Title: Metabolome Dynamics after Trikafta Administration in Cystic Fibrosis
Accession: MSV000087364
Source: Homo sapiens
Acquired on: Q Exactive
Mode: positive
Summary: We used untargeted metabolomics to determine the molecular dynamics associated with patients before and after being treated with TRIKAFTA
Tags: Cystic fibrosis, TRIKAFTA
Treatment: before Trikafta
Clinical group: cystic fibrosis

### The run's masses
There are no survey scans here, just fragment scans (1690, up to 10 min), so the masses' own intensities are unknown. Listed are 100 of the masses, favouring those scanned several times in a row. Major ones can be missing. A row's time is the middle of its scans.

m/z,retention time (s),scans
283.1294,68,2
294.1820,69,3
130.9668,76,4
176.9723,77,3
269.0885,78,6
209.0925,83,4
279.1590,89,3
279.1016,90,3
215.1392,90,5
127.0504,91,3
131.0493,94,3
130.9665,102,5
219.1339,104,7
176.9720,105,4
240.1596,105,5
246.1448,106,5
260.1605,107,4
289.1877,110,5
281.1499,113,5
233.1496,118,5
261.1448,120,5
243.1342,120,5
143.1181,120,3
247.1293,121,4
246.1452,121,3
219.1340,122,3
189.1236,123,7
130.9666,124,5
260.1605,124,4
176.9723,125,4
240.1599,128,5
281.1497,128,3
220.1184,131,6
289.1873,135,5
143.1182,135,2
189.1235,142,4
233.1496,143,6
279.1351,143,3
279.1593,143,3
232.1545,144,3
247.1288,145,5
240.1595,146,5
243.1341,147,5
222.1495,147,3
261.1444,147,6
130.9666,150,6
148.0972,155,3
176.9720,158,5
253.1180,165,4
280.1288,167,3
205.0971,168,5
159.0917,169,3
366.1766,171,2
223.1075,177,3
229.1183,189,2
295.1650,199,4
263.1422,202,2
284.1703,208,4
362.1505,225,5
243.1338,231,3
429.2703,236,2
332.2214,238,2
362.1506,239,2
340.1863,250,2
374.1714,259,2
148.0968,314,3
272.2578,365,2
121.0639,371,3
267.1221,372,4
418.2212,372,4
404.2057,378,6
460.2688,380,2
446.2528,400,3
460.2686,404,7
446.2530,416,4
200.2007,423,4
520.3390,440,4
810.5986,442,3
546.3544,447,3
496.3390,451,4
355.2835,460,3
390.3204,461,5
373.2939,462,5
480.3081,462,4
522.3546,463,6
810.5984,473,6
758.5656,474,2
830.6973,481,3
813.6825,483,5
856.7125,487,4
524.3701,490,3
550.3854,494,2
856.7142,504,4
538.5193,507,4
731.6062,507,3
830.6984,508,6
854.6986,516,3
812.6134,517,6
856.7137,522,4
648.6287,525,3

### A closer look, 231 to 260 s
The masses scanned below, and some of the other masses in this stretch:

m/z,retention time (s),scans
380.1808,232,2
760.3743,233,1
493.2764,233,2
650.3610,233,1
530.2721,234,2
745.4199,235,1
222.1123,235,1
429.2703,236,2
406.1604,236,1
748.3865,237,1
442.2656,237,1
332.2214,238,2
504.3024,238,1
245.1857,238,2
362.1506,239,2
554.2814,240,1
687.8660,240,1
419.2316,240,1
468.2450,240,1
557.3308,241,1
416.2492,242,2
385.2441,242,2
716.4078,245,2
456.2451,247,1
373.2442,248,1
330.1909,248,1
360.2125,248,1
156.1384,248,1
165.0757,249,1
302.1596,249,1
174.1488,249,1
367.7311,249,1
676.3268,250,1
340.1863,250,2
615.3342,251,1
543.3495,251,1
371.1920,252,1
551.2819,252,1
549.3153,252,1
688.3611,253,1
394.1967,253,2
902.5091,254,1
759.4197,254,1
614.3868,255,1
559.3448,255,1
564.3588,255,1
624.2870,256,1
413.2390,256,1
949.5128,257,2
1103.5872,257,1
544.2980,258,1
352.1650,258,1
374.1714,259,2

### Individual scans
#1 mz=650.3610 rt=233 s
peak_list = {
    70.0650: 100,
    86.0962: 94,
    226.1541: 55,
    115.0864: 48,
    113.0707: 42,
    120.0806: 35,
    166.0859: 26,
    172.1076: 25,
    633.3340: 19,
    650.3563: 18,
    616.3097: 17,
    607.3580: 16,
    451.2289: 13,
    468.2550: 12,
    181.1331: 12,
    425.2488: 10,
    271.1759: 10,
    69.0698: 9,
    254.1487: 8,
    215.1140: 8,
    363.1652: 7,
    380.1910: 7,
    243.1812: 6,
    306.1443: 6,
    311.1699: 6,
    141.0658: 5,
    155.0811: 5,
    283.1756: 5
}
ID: Precursor loses NH3 to 633.3340. Assigned ions: 86.0962 C5H12N+, 70.0650 C4H8N+. C29H48N9O8+; most likely C29H47N9O8 as [M+H]+. No structure assigned. (p = 0.76)

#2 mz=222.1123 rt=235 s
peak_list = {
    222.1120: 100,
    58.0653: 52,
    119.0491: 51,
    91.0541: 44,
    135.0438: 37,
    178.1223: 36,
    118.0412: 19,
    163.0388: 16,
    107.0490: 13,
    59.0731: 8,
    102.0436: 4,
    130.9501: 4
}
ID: Assigned ions: 178.1223 C11H16NO+, 163.0388 C9H7O3+, 135.0438 C8H7O2+, 119.0491 C8H7O+, 91.0541 C7H7+, 58.0653 C3H8N+. Ion formula C12H16NO3+; adduct and structure open. (p = 1.00)

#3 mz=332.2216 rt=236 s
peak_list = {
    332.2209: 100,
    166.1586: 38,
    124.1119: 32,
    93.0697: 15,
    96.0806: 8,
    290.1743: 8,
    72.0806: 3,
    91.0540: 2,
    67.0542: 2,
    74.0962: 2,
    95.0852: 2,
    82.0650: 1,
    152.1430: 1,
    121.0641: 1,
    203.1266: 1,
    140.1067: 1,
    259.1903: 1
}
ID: Assigned product ions: 166.1586 C11H20N+, 124.1119 C8H14N+, 96.0806 C6H10N+, 93.0697 C7H9+. C20H30NO3+; most likely C20H30NO3 as [M]+. No structure assigned. (p = 0.97)

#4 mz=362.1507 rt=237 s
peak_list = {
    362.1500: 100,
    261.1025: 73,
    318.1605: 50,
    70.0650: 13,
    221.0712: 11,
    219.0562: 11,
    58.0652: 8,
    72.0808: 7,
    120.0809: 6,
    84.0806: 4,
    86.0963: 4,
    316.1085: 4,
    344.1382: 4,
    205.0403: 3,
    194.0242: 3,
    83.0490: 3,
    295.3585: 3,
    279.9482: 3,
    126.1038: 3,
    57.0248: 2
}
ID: C18H20FN3O4, [M+H]+: Levofloxacin or an isomer (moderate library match). CC1COc2c(N3CCN(C)CC3)c(F)cc3c(=O)c(C(=O)O)cn1c23. (Organoheterocyclic compounds / Quinolines and derivatives)

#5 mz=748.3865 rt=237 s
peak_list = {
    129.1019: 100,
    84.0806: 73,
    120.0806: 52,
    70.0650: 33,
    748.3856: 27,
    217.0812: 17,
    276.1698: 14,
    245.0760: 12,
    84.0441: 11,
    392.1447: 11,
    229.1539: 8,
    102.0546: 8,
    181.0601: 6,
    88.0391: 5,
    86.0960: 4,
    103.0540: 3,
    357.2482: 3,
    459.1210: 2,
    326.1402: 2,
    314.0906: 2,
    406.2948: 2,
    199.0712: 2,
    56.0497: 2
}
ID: Assigned ions: 129.1019 C6H13N2O+, 84.0806 C5H10N+. Ion formula C35H54N7O11+; adduct and structure open. (p = 0.99) Class: Polypeptides.

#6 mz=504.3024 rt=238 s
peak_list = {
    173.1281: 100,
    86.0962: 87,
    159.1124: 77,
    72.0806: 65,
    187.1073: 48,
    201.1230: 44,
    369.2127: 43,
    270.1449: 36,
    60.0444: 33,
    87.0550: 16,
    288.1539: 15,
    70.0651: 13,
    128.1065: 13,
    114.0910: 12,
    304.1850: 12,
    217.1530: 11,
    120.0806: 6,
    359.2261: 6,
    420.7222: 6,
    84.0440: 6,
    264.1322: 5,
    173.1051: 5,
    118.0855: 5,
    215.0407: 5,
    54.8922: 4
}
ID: Assigned ions: 173.1281 C8H17N2O2+, 86.0962 C5H12N+. C22H42N5O8+; most likely C22H41N5O8 as [M+H]+. No structure assigned. (p = 0.97)

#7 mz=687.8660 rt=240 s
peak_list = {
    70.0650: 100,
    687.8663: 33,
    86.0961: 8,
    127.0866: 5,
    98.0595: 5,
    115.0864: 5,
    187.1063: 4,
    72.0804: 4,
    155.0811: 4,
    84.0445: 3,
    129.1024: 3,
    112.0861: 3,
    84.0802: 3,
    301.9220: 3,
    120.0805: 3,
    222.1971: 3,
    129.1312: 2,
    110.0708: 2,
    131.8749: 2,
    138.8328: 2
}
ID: Low-mass fragments fit 127.0866 C6H11N2O+, 115.0864 C5H11N2O+, 86.0961 C5H12N+, 70.0650 C4H8N+. Often a marker: 70.0650 (proline immonium); isomers are possible.

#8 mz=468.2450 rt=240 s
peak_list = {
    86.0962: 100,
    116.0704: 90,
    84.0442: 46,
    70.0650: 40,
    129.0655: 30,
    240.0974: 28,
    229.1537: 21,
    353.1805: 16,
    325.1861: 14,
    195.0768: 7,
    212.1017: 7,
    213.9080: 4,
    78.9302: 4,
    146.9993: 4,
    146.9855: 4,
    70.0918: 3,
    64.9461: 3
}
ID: Fragments: 116.0704 C5H10NO2+, 86.0962 C5H12N+, 84.0442 C4H6NO+, 70.0650 C4H8N+. C21H34N5O7+; most likely C21H33N5O7 as [M+H]+. No structure assigned. (p = 0.97). Class: Polypeptides.
Ranked candidates for C21H33N5O7 [M+H]+: CCC(C)C(NC(=O)C(CCC(N)=O)NC(=O)C1CCC(=O)N1)C(=O)N1CCCC1C(=O)O (in silico), p=19%; not listed, p=81%

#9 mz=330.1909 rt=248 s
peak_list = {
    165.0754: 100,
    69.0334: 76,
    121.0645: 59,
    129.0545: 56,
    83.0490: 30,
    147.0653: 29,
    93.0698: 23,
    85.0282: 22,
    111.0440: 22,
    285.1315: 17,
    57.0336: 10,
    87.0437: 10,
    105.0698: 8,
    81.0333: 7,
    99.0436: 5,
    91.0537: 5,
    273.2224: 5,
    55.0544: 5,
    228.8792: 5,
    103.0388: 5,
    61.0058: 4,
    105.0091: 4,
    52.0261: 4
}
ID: Assigned product ions: 165.0754 C6H13O5+, 147.0653 C6H11O4+, 129.0545 C6H9O3+, 121.0645 C8H9O+, 83.0490 C5H7O+, 69.0334 C4H5O+. Ion formula C16H28NO6+; adduct and structure open. (p = 0.94).
Ranked candidates for C16H24O6 [M+NH4]+: CCC1(c2ccc(C)cc2)OC(C(O)CO)C(C(O)CO)O1, p=14%; CC(C)c1ccc(C2OC(CO)C(O)C(C(O)CO)O2)cc1, p=3%; not listed, p=83%

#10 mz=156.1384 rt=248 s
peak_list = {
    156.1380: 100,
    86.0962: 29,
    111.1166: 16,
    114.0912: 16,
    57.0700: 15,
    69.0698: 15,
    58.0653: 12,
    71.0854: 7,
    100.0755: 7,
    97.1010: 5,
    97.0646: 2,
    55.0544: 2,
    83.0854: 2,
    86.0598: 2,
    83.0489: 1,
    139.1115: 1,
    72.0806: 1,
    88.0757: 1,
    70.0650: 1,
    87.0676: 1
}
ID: Peaks explained: 114.0912 C6H12NO+, 111.1166 C8H15+, 86.0962 C5H12N+. Ion formula C9H18NO+; adduct and structure open. (p = 1.00)

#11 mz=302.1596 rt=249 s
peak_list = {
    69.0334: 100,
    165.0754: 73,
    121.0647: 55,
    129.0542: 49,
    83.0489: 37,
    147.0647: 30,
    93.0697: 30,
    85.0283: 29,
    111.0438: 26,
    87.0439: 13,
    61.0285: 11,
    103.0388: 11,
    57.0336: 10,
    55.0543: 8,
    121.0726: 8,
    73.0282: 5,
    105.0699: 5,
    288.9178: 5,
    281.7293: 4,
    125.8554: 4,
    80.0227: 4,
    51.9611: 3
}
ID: Fragment formulas: 165.0754 C6H13O5+, 129.0542 C6H9O3+, 121.0647 C8H9O+, 69.0334 C4H5O+. C14H24NO6+; most likely C14H20O6 as [M+NH4]+. No structure assigned. (p = 0.99).
Ranked candidates for C14H20O6 [M+NH4]+: Cc1ccc(C2OC(CO)C(O)C(C(O)CO)O2)cc1, p=17%; Cc1ccc(C2OCC(O)C(C(O)C(O)CO)O2)cc1, p=12%; not listed, p=71%

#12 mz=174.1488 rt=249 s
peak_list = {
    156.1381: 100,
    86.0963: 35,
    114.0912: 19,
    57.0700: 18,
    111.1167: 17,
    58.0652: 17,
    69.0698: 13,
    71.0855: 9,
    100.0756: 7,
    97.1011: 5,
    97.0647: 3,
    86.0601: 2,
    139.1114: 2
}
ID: Peaks explained: 156.1381 C9H18NO+, 114.0912 C6H12NO+, 86.0963 C5H12N+, 57.0700 C4H9+. C9H20NO2+; most likely C9H19NO2 as [M+H]+. No structure assigned. (p = 0.85)

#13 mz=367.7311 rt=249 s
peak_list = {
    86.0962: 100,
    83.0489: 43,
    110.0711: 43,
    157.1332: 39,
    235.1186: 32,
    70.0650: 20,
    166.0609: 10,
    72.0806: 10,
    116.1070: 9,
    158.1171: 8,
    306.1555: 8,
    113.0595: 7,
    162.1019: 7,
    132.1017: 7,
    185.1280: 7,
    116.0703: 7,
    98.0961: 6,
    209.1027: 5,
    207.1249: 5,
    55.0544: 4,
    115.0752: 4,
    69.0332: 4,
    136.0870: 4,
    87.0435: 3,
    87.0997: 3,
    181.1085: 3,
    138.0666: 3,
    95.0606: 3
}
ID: Low-mass fragments fit 116.1070 C6H14NO+, 113.0595 C6H9O2+, 86.0962 C5H12N+, 72.0806 C4H10N+, 70.0650 C4H8N+. Often a marker: 86.0962 (leucine or isoleucine immonium), 70.0650 (proline immonium); isomers are possible.

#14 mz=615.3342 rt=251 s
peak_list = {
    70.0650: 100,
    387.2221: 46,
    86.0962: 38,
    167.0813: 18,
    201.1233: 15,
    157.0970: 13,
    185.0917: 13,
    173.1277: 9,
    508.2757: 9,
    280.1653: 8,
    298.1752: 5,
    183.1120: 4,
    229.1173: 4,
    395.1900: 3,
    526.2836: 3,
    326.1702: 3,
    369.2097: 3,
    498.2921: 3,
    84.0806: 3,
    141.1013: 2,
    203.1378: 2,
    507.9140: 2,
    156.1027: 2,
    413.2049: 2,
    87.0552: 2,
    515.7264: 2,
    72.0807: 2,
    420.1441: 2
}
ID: Assigned ions: 167.0813 C8H11N2O2+, 86.0962 C5H12N+, 70.0650 C4H8N+. C27H47N6O10+; most likely C27H46N6O10 as [M+H]+. No structure assigned. (p = 0.98)

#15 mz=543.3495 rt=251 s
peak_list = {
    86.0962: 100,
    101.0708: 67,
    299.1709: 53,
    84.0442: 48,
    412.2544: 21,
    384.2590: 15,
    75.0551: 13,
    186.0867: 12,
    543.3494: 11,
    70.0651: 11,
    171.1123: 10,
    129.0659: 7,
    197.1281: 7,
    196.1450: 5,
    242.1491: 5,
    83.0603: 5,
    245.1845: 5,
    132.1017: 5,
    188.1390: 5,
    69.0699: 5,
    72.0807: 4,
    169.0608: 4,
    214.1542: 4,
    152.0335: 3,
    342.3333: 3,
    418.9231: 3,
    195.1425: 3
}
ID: Assigned ions: 412.2544 C19H34N5O5+, 384.2590 C18H34N5O4+, 299.1709 C13H23N4O4+, 101.0708 C4H9N2O+, 86.0962 C5H12N+, 84.0442 C4H6NO+. C25H47N6O7+; most likely C25H46N6O7 as [M+H]+. No structure assigned. (p = 0.99) Class: Carboxylic acids and derivatives.

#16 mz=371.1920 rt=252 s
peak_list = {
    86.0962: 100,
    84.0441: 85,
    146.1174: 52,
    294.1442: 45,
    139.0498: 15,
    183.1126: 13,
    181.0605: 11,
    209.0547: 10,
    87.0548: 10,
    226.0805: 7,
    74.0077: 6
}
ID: Assigned product ions: 294.1442 C14H20N3O4+, 146.1174 C7H16NO2+, 86.0962 C5H12N+, 84.0441 C4H6NO+. C16H27N4O6+; most likely C16H26N4O6 as [M+H]+. No structure assigned. (p = 0.94)

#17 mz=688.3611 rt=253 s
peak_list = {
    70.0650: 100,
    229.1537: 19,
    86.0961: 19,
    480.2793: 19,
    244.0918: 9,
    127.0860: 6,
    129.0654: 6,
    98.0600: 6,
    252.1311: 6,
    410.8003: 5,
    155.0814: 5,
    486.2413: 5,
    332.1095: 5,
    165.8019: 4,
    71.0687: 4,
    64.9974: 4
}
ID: Low-mass fragments fit 155.0814 C7H11N2O2+, 129.0654 C5H9N2O2+, 98.0600 C5H8NO+, 86.0961 C5H12N+, 70.0650 C4H8N+. Often a marker: 86.0961 (leucine or isoleucine immonium), 70.0650 (proline immonium); isomers are possible.

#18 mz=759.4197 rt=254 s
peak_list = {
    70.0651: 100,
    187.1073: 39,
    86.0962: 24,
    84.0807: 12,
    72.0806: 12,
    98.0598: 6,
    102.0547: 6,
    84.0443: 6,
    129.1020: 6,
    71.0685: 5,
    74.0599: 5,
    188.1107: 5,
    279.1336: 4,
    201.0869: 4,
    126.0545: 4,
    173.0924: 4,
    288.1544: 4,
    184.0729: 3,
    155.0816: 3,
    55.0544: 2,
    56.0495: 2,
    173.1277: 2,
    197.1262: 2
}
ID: Low-mass fragments fit 102.0547 C4H8NO2+, 86.0962 C5H12N+, 84.0807 C5H10N+, 72.0806 C4H10N+, 70.0651 C4H8N+. Often a marker: 70.0651 (proline immonium); isomers are possible.

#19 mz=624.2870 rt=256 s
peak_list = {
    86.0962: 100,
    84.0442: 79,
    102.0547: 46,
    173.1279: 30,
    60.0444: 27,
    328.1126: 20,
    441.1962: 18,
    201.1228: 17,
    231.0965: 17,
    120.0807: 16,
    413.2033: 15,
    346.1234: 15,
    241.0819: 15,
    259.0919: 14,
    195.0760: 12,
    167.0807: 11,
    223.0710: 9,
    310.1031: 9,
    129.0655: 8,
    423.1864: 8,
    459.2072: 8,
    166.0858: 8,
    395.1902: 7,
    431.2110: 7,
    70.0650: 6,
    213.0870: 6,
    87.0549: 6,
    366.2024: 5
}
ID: Assigned product ions: 173.1279 C8H17N2O2+, 102.0547 C4H8NO2+, 86.0962 C5H12N+, 84.0442 C4H6NO+. C28H42N5O11+; most likely C28H41N5O11 as [M+H]+. No structure assigned. (p = 1.00). Class: Polypeptides.
Ranked candidates for C28H41N5O11 [M+H]+: CC(C)CC(NC(=O)C(CO)NC(=O)C(CCC(=O)O)NC(=O)C(N)CCC(=O)O)C(=O)NC(Cc1ccccc1)C(=O)O (in silico), p=10%; not listed, p=90%

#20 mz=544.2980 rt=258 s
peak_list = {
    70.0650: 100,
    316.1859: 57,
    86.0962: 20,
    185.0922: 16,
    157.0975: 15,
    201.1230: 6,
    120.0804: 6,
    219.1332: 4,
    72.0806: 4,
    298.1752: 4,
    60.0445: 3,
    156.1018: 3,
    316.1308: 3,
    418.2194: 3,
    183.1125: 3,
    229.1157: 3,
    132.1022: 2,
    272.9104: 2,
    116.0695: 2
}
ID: C24H42N5O9+; most likely C24H41N5O9 as [M+H]+. No structure assigned. (p = 0.99)

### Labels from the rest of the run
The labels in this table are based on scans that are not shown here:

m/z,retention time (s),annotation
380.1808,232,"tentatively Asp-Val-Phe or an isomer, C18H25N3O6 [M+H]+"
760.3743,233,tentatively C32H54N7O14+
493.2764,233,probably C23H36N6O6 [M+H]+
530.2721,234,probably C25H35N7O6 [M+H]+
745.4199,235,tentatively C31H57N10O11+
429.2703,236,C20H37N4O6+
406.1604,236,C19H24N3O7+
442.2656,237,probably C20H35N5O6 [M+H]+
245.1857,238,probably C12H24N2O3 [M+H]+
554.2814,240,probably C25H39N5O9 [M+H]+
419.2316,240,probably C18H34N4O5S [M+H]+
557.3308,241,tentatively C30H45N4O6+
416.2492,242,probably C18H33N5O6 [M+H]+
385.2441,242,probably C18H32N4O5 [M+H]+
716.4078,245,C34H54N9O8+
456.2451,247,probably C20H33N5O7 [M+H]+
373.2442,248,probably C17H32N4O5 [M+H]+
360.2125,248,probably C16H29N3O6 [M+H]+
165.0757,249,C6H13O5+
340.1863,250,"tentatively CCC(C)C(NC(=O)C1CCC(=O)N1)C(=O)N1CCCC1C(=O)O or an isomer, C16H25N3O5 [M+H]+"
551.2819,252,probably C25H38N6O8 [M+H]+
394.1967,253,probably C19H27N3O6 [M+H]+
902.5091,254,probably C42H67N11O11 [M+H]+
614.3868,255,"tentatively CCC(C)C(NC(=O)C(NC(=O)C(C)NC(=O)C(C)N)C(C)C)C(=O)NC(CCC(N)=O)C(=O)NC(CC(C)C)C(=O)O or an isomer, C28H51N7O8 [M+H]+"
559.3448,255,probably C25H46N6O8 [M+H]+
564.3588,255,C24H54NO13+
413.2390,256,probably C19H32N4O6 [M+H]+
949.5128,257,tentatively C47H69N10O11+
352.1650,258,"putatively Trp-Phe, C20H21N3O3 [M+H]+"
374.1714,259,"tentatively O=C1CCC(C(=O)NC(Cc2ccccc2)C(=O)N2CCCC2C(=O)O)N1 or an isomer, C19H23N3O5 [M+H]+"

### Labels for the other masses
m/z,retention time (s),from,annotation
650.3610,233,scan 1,probably C29H47N9O8 [M+H]+
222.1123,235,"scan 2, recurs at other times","C12H16NO3+ (perhaps background, or a peak's tail)"
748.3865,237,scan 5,C35H54N7O11+
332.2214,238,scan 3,probably C20H30NO3 [M]+
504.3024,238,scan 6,probably C22H41N5O8 [M+H]+
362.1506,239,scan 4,"tentatively Levofloxacin or an isomer, C18H20FN3O4 [M+H]+"
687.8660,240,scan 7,not assigned
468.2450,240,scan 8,probably C21H33N5O7 [M+H]+
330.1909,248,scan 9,C16H28NO6+
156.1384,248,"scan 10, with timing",probably [M+H-H2O]+ of the molecule that gives 174.1488 (C9H19NO2)
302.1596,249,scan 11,probably C14H20O6 [M+NH4]+
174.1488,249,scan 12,probably C9H19NO2 [M+H]+
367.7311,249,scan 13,not assigned
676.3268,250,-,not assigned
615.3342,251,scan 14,probably C27H46N6O10 [M+H]+
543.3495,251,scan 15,probably C25H46N6O7 [M+H]+
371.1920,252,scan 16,probably C16H26N4O6 [M+H]+
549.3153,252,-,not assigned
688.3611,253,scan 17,not assigned
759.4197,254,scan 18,not assigned
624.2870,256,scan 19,probably C28H41N5O11 [M+H]+
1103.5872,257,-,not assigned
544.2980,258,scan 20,probably C24H41N5O9 [M+H]+

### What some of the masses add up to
- At 249 s, 2 masses probably come from one molecule, C9H19NO2: 174.1488 [M+H]+ and 156.1384 [M+H-H2O]+.